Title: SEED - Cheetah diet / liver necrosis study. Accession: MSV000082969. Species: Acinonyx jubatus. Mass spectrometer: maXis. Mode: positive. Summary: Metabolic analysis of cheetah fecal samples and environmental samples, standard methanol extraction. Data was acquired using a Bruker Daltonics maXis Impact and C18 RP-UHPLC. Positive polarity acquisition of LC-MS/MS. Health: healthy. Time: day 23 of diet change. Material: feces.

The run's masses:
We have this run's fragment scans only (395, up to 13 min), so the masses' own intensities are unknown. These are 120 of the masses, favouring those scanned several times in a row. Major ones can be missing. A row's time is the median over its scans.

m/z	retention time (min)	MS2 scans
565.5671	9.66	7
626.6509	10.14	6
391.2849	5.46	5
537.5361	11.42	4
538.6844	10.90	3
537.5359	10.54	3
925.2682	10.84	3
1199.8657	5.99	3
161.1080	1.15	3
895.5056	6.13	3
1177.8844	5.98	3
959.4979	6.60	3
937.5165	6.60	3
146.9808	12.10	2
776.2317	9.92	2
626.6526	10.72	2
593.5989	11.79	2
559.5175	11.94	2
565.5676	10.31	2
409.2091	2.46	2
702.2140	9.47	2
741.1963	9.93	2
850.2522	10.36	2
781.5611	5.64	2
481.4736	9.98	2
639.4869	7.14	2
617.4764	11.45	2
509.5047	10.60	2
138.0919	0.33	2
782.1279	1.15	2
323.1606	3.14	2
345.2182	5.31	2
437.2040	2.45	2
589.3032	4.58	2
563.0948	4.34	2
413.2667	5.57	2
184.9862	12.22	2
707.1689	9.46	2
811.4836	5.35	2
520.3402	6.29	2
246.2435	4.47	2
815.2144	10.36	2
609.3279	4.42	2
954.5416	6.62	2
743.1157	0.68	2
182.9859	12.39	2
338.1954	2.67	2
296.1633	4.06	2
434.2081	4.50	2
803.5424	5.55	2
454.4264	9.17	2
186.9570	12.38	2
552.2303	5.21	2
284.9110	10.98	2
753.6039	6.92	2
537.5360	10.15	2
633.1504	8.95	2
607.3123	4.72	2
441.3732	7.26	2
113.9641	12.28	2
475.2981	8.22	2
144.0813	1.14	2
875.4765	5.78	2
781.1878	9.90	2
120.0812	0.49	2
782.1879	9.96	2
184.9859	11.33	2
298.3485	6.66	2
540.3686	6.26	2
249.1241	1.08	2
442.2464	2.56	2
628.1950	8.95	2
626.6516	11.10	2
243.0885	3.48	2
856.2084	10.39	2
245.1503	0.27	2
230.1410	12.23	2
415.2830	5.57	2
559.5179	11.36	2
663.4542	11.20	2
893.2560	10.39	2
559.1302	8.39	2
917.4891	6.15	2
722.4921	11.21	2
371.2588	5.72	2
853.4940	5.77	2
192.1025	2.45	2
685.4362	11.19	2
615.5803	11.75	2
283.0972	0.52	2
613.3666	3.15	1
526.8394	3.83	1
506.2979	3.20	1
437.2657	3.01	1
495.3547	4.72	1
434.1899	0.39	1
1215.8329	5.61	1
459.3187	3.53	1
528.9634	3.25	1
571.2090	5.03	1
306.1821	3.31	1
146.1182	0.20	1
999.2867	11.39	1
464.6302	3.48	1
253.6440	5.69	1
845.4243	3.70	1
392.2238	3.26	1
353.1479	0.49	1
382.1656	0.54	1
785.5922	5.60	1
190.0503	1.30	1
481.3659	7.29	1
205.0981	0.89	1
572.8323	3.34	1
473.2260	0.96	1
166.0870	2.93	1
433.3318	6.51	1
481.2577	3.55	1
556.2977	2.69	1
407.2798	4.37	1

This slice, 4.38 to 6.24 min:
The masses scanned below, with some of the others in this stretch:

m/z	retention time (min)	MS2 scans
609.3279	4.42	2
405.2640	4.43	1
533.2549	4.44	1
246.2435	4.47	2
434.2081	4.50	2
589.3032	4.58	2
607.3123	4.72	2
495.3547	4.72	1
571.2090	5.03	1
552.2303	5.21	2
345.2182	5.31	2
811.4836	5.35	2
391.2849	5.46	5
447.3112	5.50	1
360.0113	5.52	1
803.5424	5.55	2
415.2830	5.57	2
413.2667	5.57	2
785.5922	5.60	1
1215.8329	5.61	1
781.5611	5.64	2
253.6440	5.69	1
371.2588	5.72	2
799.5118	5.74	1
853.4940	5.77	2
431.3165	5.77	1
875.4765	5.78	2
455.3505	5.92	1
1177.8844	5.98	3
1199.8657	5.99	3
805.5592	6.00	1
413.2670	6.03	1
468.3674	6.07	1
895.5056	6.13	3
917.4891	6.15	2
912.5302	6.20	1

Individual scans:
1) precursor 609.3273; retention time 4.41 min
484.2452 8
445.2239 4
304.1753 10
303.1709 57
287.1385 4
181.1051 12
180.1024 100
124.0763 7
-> C33H45N4O7+; most likely C33H44N4O7 as [M+H]+. No structure assigned. Likely class: Tetrapyrroles and derivatives.
Assigned peaks: 124.0763 C7H10NO+; 180.1024 C10H14NO2+; 287.1385 C16H19N2O3+; 303.1709 C17H23N2O3+; 484.2452 C26H34N3O6+

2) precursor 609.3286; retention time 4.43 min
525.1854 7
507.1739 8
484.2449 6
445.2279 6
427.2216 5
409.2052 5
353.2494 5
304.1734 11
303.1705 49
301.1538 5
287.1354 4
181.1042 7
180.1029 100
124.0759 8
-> C33H45N4O7+; most likely C33H44N4O7 as [M+H]+. No structure assigned. Likely class: Tetrapyrroles and derivatives.
Assigned peaks: 124.0759 C7H10NO+; 180.1029 C10H14NO2+; 287.1354 C11H19N4O5+; 303.1705 C17H23N2O3+; 353.2494 C24H33O2+; 427.2216 C19H31N4O7+; 445.2279 C31H29N2O+; 484.2449 C26H34N3O6+

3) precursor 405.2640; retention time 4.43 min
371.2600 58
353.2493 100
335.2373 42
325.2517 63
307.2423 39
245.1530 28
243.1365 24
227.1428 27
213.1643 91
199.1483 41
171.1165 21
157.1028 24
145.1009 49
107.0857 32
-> Composition C24H37O5+; not identified further. Likely class: Steroids and steroid derivatives.
Assigned peaks: 107.0857 C8H11+; 145.1009 C11H13+; 157.1028 C12H13+; 171.1165 C13H15+; 199.1483 C15H19+; 213.1643 C16H21+; 227.1428 C16H19O+; 307.2423 C23H31+

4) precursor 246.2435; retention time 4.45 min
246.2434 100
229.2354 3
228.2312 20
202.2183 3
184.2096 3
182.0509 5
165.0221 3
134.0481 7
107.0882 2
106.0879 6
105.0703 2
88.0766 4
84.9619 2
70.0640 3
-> Composition C14H32NO2+; not identified further. This scan alone may not settle the call.

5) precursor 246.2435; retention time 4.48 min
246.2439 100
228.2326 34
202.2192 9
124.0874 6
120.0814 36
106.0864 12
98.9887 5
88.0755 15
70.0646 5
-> Composition C14H32NO2+; not identified further.
Assigned peaks: 228.2326 C14H30NO+ (loss of H2O); 246.2439 C14H32NO2+ (precursor)

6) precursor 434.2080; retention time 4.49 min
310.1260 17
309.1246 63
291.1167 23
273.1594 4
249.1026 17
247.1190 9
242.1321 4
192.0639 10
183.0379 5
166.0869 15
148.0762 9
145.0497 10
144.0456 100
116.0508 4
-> C25H28N3O4+; most likely C25H27N3O4 as [M+H]+. No structure assigned.
Assigned peaks: 116.0508 C8H6N+; 144.0456 C9H6NO+; 148.0762 C9H10NO+; 166.0869 C9H12NO2+; 249.1026 C16H13N2O+; 273.1594 C16H21N2O2+; 291.1167 C23H15+; 309.1246 C18H17N2O3+

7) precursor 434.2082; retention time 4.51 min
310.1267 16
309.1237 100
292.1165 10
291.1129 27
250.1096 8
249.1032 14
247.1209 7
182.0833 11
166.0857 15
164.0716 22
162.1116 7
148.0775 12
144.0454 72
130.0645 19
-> C25H28N3O4+; most likely C25H27N3O4 as [M+H]+. No structure assigned. This scan alone may not settle the call.
Assigned peaks: 144.0454 C9H6NO+; 164.0716 C9H10NO2+; 249.1032 C16H13N2O+; 250.1096 C13H16NO4+; 291.1129 C18H15N2O2+; 309.1237 C18H17N2O3+

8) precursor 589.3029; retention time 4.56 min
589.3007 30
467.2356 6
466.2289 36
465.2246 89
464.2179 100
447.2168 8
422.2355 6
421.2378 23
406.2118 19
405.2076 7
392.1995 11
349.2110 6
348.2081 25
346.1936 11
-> C33H41N4O6+; most likely C33H40N4O6 as [M+H]+. No structure assigned. Likely class: Tetrapyrroles and derivatives.
Possible structures for C33H40N4O6 [M+H]+ (probability): CC=C1C(=CC2=NC(=Cc3[nH]c(CC4NC(=O)C(CC)=C4C)c(C)c3CCC(=O)O)C(CCC(=O)O)=C2C)NC(=O)C1C (in silico), p=13%; not listed, p=87%
Assigned peaks: 346.1936 C22H24N3O+; 348.2081 C22H26N3O+; 392.1995 C23H26N3O3+; 405.2076 C26H29O4+; 422.2355 C26H32NO4+; 447.2168 C28H31O5+; 464.2179 C26H30N3O5+; 467.2356 C30H31N2O3+; 589.3007 C33H41N4O6+ (precursor)

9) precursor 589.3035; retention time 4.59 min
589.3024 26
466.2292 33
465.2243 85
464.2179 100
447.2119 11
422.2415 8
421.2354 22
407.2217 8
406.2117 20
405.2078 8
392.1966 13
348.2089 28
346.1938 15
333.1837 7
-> C33H41N4O6+; most likely C33H40N4O6 as [M+H]+. No structure assigned. Likely class: Tetrapyrroles and derivatives.
Possible structures for C33H40N4O6 [M+H]+ (probability): CC=C1C(=CC2=NC(=Cc3[nH]c(CC4NC(=O)C(CC)=C4C)c(C)c3CCC(=O)O)C(CCC(=O)O)=C2C)NC(=O)C1C (in silico), p=13%; not listed, p=87%
Assigned peaks: 333.1837 C18H25N2O4+; 346.1938 C22H24N3O+; 348.2089 C22H26N3O+; 392.1966 C23H26N3O3+; 405.2078 C26H29O4+; 421.2354 C22H33N2O6+; 464.2179 C26H30N3O5+; 589.3024 C33H41N4O6+ (precursor)

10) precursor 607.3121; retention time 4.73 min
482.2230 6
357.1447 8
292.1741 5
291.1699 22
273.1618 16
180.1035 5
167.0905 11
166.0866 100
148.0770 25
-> C33H43N4O7+; most likely C33H42N4O7 as [M+H]+. No structure assigned.
Assigned peaks: 148.0770 C9H10NO+; 166.0866 C9H12NO2+; 180.1035 C10H14NO2+; 273.1618 C16H21N2O2+; 291.1699 C16H23N2O3+; 357.1447 C19H21N2O5+

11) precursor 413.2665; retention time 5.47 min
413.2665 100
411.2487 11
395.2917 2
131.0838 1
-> Composition C24H38NaO4+; not identified further. This scan alone may not settle the call.

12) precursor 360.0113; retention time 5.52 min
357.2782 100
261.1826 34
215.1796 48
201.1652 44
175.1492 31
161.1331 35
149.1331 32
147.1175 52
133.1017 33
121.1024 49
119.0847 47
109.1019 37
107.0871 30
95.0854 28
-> By mass alone: 149.1331 C11H17+, 147.1175 C11H15+, 133.1017 C10H13+, 121.1024 C9H13+, 109.1019 C8H13+, 95.0854 C7H11+.

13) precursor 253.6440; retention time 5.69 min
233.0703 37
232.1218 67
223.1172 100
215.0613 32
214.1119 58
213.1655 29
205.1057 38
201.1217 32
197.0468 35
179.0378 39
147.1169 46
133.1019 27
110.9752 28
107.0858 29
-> Not annotated.

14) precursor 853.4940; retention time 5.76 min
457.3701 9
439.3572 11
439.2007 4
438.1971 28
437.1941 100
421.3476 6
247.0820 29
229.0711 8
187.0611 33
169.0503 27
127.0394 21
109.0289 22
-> C45H73O15+; most likely C45H72O15 as [M+H]+. No structure assigned. Likely class: Prenol lipids.
Assigned peaks: 109.0289 C6H5O2+; 127.0394 C6H7O3+; 169.0503 C8H9O4+; 187.0611 C8H11O5+; 229.0711 C10H13O6+; 247.0820 C10H15O7+; 421.3476 C30H45O+; 437.1941 C33H25O+; 439.3572 C30H47O2+; 457.3701 C30H49O3+

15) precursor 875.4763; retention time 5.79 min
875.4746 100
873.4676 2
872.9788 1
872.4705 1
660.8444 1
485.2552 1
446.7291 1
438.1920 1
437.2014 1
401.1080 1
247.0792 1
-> Comes out with scan 14, and together they fit one molecule, C45H72O15, as [M+H]+ there and [M+Na]+ here. The ion is then C45H72NaO15+.

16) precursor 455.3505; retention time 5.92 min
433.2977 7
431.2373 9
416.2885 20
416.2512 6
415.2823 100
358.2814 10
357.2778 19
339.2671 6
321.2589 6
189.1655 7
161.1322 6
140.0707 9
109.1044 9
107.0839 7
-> By mass alone: 161.1322 C12H17+.

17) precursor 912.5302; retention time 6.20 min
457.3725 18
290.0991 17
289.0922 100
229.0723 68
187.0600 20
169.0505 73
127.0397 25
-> C47H78NO16+; most likely C47H74O16 as [M+NH4]+. No structure assigned.
Assigned peaks: 127.0397 C6H7O3+; 169.0505 C8H9O4+; 187.0600 C8H11O5+; 229.0723 C10H13O6+; 289.0922 C12H17O8+; 290.0991 C22H12N+; 457.3725 C33H47N+•

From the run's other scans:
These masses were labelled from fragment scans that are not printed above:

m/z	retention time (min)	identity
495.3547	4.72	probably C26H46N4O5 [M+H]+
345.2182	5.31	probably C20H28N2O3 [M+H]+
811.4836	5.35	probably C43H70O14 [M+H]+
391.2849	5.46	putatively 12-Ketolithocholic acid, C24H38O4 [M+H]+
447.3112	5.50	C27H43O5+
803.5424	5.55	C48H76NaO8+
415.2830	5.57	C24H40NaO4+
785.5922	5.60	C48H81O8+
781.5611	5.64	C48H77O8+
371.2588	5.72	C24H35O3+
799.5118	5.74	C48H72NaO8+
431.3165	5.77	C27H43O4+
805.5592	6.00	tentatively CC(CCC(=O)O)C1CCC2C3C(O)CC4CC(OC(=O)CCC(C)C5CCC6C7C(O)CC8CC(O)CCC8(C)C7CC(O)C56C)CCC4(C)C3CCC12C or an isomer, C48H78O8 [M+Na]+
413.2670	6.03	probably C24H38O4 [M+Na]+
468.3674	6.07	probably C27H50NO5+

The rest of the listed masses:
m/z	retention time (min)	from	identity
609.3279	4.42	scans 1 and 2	probably C33H44N4O7 [M+H]+
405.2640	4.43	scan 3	C24H37O5+
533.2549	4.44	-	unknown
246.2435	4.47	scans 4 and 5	probably C14H32NO2+
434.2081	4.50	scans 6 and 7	probably C25H27N3O4 [M+H]+
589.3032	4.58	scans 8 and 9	probably C33H40N4O6 [M+H]+
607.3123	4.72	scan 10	probably C33H42N4O7 [M+H]+
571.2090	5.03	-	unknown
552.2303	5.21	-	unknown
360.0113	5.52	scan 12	unknown
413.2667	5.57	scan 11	probably C24H38NaO4+
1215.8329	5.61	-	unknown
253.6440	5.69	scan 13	unknown
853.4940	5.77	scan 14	probably C45H72O15 [M+H]+
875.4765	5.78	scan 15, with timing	probably [M+Na]+ of the molecule that gives 853.4940 (C45H72O15)
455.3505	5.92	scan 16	unknown
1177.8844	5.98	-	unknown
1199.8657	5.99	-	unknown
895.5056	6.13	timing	probably [M+H]+ of the molecule that gives 912.5302 (C47H74O16)
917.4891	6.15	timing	probably [M+Na]+ of the molecule that gives 912.5302 (C47H74O16)
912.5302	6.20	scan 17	probably C47H74O16 [M+NH4]+

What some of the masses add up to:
- At 5.77 min, 2 masses probably come from one molecule, C45H72O15: 853.4940 [M+H]+ and 875.4765 [M+Na]+.
- At 6.20 min, 3 masses probably come from one molecule, C47H74O16: 912.5302 [M+NH4]+, 895.5056 [M+H]+ and 917.4891 [M+Na]+.